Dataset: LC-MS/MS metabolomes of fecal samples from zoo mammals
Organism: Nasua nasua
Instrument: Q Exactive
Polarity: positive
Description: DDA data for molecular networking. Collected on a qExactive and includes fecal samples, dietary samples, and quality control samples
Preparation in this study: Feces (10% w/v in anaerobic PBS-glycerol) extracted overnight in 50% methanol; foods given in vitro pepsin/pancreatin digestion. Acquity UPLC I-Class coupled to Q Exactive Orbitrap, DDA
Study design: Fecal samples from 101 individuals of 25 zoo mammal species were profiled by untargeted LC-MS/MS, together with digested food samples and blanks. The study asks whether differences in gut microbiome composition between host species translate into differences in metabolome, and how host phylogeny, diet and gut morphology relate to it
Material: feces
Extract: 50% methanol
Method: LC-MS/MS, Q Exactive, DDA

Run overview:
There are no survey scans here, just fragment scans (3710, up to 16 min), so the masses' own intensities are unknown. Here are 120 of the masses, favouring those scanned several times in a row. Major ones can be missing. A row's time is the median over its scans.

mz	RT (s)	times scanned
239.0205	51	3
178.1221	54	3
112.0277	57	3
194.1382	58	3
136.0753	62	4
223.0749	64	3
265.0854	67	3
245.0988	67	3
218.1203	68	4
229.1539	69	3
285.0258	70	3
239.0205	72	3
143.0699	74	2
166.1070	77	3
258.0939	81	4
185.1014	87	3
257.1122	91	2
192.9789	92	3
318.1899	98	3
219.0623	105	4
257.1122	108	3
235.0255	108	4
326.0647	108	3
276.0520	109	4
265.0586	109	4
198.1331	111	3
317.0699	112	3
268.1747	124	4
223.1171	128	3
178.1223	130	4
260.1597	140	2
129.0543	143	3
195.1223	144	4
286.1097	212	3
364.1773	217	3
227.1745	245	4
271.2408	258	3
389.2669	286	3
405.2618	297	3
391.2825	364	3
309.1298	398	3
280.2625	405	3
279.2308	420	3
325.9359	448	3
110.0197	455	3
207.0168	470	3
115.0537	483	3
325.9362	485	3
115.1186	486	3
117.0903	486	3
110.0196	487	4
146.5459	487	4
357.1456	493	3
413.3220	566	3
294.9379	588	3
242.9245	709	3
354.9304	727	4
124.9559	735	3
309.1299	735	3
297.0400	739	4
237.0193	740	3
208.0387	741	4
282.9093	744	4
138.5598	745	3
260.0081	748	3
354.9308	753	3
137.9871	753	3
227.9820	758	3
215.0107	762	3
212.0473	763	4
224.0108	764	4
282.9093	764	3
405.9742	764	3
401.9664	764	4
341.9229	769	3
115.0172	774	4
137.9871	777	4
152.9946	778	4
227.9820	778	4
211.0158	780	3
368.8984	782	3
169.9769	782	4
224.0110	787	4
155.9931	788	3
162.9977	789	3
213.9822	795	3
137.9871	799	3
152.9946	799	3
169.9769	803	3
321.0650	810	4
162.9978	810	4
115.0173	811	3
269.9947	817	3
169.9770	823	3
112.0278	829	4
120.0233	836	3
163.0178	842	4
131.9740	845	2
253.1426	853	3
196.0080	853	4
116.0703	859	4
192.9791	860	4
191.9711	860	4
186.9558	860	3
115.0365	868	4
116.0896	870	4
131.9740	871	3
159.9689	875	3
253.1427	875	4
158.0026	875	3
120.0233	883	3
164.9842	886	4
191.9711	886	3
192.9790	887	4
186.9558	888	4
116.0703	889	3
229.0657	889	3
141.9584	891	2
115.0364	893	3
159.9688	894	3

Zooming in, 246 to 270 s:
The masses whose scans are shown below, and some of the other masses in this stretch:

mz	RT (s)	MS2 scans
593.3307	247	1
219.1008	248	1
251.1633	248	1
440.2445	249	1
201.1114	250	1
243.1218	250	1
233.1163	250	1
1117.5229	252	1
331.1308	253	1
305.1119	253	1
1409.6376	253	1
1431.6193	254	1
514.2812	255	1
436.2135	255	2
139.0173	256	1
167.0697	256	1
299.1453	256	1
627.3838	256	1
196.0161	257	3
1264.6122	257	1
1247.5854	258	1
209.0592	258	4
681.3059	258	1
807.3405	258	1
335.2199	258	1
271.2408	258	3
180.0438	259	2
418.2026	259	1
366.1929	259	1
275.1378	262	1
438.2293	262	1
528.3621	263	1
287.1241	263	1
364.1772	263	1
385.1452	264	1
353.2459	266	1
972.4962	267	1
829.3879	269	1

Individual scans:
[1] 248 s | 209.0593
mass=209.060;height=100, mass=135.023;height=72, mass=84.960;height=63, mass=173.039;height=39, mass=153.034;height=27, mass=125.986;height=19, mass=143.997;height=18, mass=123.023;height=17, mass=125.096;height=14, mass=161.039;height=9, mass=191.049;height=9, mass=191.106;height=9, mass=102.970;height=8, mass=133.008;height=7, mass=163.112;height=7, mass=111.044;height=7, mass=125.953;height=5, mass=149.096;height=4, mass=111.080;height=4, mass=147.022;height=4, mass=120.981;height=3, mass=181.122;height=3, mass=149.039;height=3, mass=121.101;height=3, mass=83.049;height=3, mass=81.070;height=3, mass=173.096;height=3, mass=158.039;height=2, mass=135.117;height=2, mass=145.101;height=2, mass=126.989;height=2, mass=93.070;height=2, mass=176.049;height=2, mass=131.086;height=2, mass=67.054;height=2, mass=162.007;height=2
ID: Neutral losses: H2O to 191.049, 2 H2O to 173.039. Low-mass fragments fit 125.096 C8H13O+, 111.080 C7H11O+.

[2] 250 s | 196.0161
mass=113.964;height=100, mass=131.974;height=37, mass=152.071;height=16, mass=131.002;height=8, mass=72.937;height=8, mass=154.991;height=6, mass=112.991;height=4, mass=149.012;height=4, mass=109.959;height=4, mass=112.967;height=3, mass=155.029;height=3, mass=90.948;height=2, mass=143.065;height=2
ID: Probably not a sample metabolite as such: iron adduct ion, FeC6H10N3O+. Confidence 0.86.

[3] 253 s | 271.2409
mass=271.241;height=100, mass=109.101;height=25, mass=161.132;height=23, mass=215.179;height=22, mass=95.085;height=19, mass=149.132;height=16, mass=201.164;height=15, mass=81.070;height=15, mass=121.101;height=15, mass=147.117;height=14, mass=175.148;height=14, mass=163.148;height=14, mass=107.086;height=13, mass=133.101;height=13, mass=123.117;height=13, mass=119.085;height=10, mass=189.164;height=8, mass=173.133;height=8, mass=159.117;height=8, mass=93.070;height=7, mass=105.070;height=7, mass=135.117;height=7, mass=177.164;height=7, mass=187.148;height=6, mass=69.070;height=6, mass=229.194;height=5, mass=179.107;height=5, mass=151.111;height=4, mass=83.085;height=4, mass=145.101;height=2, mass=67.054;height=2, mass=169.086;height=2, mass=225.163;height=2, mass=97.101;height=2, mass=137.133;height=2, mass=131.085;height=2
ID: The ion is C20H31+. Confidence 1.00.
Peak formulas, by exact mass: 271.241 = C20H31+ precursor | 229.194 = C17H25+ (loss of C3H6) | 215.179 = C16H23+ (loss of C4H8) | 201.164 = C15H21+ (loss of C5H10) | 189.164 = C14H21+ (loss of C6H10) | 187.148 = C14H19+ (loss of C6H12) | 177.164 = C13H21+ (loss of C7H10) | 175.148 = C13H19+ (loss of C7H12) | 173.133 = C13H17+ (loss of C7H14) | 163.148 = C12H19+ | 161.132 = C12H17+ | 159.117 = C12H15+ | 149.132 = C11H17+ | 147.117 = C11H15+ | 145.101 = C11H13+ | 137.133 = C10H17+ | 135.117 = C10H15+ | 133.101 = C10H13+ | 131.085 = C10H11+ | 123.117 = C9H15+ | 121.101 = C9H13+ | 119.085 = C9H11+ | 109.101 = C8H13+ | 107.086 = C8H11+ | 105.070 = C8H9+ | 97.101 = C7H13+ | 95.085 = C7H11+ | 93.070 = C7H9+ | 83.085 = C6H11+ | 81.070 = C6H9+ | 69.070 = C5H9+ | 67.054 = C5H7+

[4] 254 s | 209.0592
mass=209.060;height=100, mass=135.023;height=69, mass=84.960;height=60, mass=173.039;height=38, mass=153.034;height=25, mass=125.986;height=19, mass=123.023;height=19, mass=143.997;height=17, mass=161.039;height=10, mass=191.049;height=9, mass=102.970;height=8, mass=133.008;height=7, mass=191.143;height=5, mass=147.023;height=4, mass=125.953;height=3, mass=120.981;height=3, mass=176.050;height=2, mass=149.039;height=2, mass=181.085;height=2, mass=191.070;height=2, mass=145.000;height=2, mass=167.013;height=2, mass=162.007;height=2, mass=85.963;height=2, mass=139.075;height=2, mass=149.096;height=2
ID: Neutral losses: H2O to 191.049, 2 H2O to 173.039.

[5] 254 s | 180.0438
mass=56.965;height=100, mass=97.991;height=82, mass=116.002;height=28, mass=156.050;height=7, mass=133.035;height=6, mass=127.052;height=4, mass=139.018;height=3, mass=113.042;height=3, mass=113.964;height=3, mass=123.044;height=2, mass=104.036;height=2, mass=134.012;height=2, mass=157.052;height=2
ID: Probably not a sample metabolite as such: calcium adduct ion, CaC6H10N3O+. Confidence 0.94.

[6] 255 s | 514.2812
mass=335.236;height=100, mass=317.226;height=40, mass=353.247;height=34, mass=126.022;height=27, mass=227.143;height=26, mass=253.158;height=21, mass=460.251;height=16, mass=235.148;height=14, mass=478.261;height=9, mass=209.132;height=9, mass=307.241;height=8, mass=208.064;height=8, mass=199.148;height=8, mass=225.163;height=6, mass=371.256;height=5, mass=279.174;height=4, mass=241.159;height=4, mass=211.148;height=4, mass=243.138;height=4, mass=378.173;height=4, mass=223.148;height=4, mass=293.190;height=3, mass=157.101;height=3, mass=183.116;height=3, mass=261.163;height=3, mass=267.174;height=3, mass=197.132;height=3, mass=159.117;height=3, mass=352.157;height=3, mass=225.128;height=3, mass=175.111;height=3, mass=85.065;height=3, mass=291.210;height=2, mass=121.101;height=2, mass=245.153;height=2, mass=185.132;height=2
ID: [M+H]+ of C26H43NO7S; best candidate, uncertain: 7-oxo-taurodeoxycholate, CC(CCC(=O)NCCS(=O)(=O)O)C1CCC2C3C(=O)CC4CC(O)CCC4(C)C3CC(O)C12C. Confidence 0.53. Class: Steroids and steroid derivatives.
Peak formulas, by exact mass: 478.261 = C26H40NO5S+ (loss of 2 H2O) | 460.251 = C26H38NO4S+ (loss of 3 H2O) | 353.247 = C24H33O2+ | 335.236 = C24H31O+ | 317.226 = C24H29+ | 307.241 = C23H31+ | 253.158 = C18H21O+ | 235.148 = C18H19+ | 227.143 = C16H19O+ | 225.163 = C17H21+ | 209.132 = C16H17+ | 208.064 = C7H14NO4S+ | 199.148 = C15H19+ | 126.022 = C2H8NO3S+
Chance of each structure for C26H43NO7S [M+H]+: 7-oxo-taurodeoxycholate, CC(CCC(=O)NCCS(=O)(=O)O)C1CCC2C3C(=O)CC4CC(O)CCC4(C)C3CC(O)C12C: 53% | other: 47%

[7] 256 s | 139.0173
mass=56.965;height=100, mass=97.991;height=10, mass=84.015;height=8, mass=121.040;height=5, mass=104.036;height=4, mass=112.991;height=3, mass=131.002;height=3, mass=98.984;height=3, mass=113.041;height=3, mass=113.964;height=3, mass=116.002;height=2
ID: Probably not a sample metabolite as such: calcium adduct ion, CaC4H7N2O+. Confidence 0.92.

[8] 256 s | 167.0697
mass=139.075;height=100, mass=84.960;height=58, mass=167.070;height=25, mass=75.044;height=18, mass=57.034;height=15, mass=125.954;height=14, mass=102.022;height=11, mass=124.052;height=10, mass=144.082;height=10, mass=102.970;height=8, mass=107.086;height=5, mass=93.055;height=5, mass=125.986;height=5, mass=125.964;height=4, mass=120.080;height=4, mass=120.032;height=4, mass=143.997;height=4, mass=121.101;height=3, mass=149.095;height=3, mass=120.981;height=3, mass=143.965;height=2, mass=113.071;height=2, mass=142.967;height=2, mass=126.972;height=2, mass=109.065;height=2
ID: [M+H]+ of C9H10O3; best candidate, uncertain: 3,4-Dimethoxybenzaldehyde, COc1ccc(C=O)cc1OC. Confidence 0.51.
Peak formulas, by exact mass: 167.070 = C9H11O3+ precursor | 139.075 = C8H11O2+ (loss of CO) | 75.044 = C3H7O2+ (loss of C6H4O) | 57.034 = C3H5O+
Chance of each structure for C9H10O3 [M+H]+: 3,4-Dimethoxybenzaldehyde, COc1ccc(C=O)cc1OC: 51% | 3,5-Dimethoxybenzaldehyde, COc1cc(C=O)cc(OC)c1: 12% | other: 37%

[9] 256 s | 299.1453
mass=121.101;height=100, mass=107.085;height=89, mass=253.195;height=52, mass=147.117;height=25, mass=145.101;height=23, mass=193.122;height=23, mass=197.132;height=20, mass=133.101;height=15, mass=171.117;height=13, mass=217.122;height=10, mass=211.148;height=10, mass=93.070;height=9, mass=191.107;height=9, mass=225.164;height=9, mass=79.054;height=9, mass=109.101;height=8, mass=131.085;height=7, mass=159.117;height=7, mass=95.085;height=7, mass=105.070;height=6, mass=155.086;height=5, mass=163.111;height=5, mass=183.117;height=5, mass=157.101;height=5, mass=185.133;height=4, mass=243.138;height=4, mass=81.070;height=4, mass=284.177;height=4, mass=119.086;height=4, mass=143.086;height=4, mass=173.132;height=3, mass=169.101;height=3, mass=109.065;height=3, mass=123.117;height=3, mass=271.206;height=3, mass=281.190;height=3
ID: Best ion formula, uncertain: C13H24NaO6+. Another ion of the same compound would help confirm this. Confidence 0.85.
Peak formulas, by exact mass: 193.122 = C12H17O2+ | 191.107 = C12H15O2+ | 163.111 = C11H15O+ | 159.117 = C12H15+ | 157.101 = C12H13+ | 155.086 = C12H11+ | 147.117 = C11H15+ | 145.101 = C11H13+ | 133.101 = C10H13+ | 131.085 = C10H11+ | 121.101 = C9H13+ | 109.101 = C8H13+ | 107.085 = C8H11+ | 105.070 = C8H9+ | 95.085 = C7H11+ | 93.070 = C7H9+ | 81.070 = C6H9+ | 79.054 = C6H7+

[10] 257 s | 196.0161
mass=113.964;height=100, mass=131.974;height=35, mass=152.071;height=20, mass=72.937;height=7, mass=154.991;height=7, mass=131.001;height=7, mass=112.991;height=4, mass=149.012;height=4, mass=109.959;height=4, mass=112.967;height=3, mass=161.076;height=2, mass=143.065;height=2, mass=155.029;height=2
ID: Probably not a sample metabolite as such: iron adduct ion, FeC6H10N3O+. Confidence 0.86.

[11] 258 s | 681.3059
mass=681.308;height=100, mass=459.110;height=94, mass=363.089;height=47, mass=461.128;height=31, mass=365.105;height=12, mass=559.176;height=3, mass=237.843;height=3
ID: Tentative formulas, best first: C32H50NaO14+ 0.27.

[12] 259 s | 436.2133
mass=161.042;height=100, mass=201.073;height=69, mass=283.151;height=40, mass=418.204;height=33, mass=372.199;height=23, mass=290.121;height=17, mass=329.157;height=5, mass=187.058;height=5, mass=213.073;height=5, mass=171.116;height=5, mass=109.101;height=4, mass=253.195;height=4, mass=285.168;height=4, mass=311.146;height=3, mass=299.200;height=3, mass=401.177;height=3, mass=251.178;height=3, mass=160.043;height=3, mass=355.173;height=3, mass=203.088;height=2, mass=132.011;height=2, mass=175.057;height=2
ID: C23H34NO5S+; most likely C23H33NO5S as [M+H]+. No structure assigned. A better scan would help confirm this. Confidence 0.71.
Peak formulas, by exact mass: 418.204 = C23H32NO4S+ (loss of H2O) | 372.199 = C22H30NO2S+ (loss of CH2O2 + H2O) | 329.157 = C20H25O2S+ | 290.121 = C16H20NO2S+ | 283.151 = C19H23S+ | 213.073 = C14H13S+ | 201.073 = C13H13S+ | 187.058 = C12H11S+ | 171.116 = C13H15+ | 161.042 = C10H9S+ | 109.101 = C8H13+

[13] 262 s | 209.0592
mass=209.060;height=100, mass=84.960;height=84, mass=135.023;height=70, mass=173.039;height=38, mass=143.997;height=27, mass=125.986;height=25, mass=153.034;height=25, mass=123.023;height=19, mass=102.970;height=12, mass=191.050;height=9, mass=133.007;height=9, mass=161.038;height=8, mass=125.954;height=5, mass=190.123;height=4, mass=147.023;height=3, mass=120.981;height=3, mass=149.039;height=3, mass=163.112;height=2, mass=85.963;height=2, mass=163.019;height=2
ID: Neutral losses: H2O to 191.050, 2 H2O to 173.039.

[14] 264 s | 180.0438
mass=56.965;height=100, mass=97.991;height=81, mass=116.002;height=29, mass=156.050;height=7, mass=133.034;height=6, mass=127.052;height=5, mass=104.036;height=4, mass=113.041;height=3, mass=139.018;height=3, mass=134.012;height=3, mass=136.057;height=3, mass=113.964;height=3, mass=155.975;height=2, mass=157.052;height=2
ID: Probably not a sample metabolite as such: calcium adduct ion, CaC6H10N3O+. Confidence 0.94.

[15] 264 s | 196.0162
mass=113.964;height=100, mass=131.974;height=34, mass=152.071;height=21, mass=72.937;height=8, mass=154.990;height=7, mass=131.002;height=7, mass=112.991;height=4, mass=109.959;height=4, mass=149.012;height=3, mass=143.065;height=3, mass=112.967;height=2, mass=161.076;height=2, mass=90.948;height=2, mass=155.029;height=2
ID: Probably not a sample metabolite as such: iron adduct ion, FeC6H10N3O+. Confidence 0.86.

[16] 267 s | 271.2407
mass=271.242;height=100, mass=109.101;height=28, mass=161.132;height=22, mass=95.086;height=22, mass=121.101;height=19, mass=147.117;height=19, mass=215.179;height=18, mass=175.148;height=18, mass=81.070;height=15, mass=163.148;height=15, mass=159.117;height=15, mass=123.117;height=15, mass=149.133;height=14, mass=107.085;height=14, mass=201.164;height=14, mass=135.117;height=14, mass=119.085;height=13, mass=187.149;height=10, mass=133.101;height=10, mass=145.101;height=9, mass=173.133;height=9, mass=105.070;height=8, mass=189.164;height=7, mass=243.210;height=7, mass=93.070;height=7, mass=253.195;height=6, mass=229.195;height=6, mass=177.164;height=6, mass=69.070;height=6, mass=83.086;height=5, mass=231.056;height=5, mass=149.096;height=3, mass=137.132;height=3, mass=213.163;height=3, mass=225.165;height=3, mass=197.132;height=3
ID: The ion is C20H31+. Confidence 1.00.
Peak formulas, by exact mass: 271.242 = C20H31+ precursor | 243.210 = C18H27+ (loss of C2H4) | 229.195 = C17H25+ (loss of C3H6) | 215.179 = C16H23+ (loss of C4H8) | 201.164 = C15H21+ (loss of C5H10) | 189.164 = C14H21+ (loss of C6H10) | 187.149 = C14H19+ (loss of C6H12) | 177.164 = C13H21+ (loss of C7H10) | 175.148 = C13H19+ (loss of C7H12) | 173.133 = C13H17+ (loss of C7H14) | 163.148 = C12H19+ | 161.132 = C12H17+ | 159.117 = C12H15+ | 149.133 = C11H17+ | 147.117 = C11H15+ | 145.101 = C11H13+ | 137.132 = C10H17+ | 135.117 = C10H15+ | 133.101 = C10H13+ | 123.117 = C9H15+ | 121.101 = C9H13+ | 119.085 = C9H11+ | 109.101 = C8H13+ | 107.085 = C8H11+ | 105.070 = C8H9+ | 95.086 = C7H11+ | 93.070 = C7H9+ | 83.086 = C6H11+ | 81.070 = C6H9+ | 69.070 = C5H9+

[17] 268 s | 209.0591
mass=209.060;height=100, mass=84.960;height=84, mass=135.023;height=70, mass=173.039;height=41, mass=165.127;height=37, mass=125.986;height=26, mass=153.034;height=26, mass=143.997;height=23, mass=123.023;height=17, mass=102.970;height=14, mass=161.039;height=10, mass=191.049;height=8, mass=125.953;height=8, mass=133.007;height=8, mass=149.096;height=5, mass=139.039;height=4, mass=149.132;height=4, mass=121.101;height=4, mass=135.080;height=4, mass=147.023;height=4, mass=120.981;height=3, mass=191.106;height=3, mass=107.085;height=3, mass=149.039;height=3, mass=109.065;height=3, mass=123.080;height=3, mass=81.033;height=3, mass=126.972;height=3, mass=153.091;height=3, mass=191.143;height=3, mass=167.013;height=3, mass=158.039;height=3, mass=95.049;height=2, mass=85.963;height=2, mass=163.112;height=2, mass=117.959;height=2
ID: Probably not a sample metabolite as such: calcium adduct ion, CaC8H13N2O2+. A better scan would help confirm this. Confidence 0.69.

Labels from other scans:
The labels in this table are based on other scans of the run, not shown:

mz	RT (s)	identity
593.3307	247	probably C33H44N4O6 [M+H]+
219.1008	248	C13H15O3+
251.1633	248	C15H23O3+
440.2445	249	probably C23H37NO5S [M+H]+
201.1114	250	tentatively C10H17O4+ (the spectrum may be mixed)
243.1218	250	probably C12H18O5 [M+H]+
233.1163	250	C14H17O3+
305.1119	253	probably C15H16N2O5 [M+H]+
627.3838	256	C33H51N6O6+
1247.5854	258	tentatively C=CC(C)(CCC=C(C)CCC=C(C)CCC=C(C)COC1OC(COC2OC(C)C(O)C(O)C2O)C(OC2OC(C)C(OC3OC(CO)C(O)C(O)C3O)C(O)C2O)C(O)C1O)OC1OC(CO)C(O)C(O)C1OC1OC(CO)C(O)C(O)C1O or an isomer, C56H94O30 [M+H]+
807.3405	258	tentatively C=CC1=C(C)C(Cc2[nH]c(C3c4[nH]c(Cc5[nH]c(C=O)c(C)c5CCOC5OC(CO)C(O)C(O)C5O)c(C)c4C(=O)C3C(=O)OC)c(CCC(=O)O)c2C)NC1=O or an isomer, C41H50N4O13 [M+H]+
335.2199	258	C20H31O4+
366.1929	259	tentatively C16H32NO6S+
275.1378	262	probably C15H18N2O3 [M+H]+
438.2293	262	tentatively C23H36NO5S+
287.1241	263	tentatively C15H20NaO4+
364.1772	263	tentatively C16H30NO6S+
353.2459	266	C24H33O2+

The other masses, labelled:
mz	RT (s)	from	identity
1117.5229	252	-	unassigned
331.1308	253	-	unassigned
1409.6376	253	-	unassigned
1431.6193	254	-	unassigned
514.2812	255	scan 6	tentatively 7-oxo-taurodeoxycholate, C26H43NO7S [M+H]+
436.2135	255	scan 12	probably C23H33NO5S [M+H]+
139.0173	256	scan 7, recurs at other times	probably a calcium adduct ion (perhaps background, or a peak's tail)
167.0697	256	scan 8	tentatively 3,4-Dimethoxybenzaldehyde, C9H10O3 [M+H]+
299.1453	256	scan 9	tentatively C13H24NaO6+
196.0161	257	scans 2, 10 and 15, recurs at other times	probably an iron adduct ion (perhaps background, or a peak's tail)
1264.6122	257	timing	probably [M+NH4]+ of the molecule that gives 1247.5854 (C56H94O30)
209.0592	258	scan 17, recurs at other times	probably a calcium adduct ion (perhaps background, or a peak's tail)
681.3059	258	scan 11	unassigned
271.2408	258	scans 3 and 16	C20H31+
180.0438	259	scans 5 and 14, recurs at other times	probably a calcium adduct ion (perhaps background, or a peak's tail)
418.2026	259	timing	probably [M+H-H2O]+ of the molecule that gives 436.2135 (C23H33NO5S)
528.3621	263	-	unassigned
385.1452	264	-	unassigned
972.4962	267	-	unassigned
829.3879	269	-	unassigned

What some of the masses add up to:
- At 255 s, 2 masses probably come from one molecule, C23H33NO5S: 436.2135 [M+H]+ and 418.2026 [M+H-H2O]+.
- At 258 s, 2 masses probably come from one molecule, tentatively C=CC(C)(CCC=C(C)CCC=C(C)CCC=C(C)COC1OC(COC2OC(C)C(O)C(O)C2O)C(OC2OC(C)C(OC3OC(CO)C(O)C(O)C3O)C(O)C2O)C(O)C1O)OC1OC(CO)C(O)C(O)C1OC1OC(CO)C(O)C(O)C1O or an isomer (C56H94O30): 1247.5854 [M+H]+ and 1264.6122 [M+NH4]+.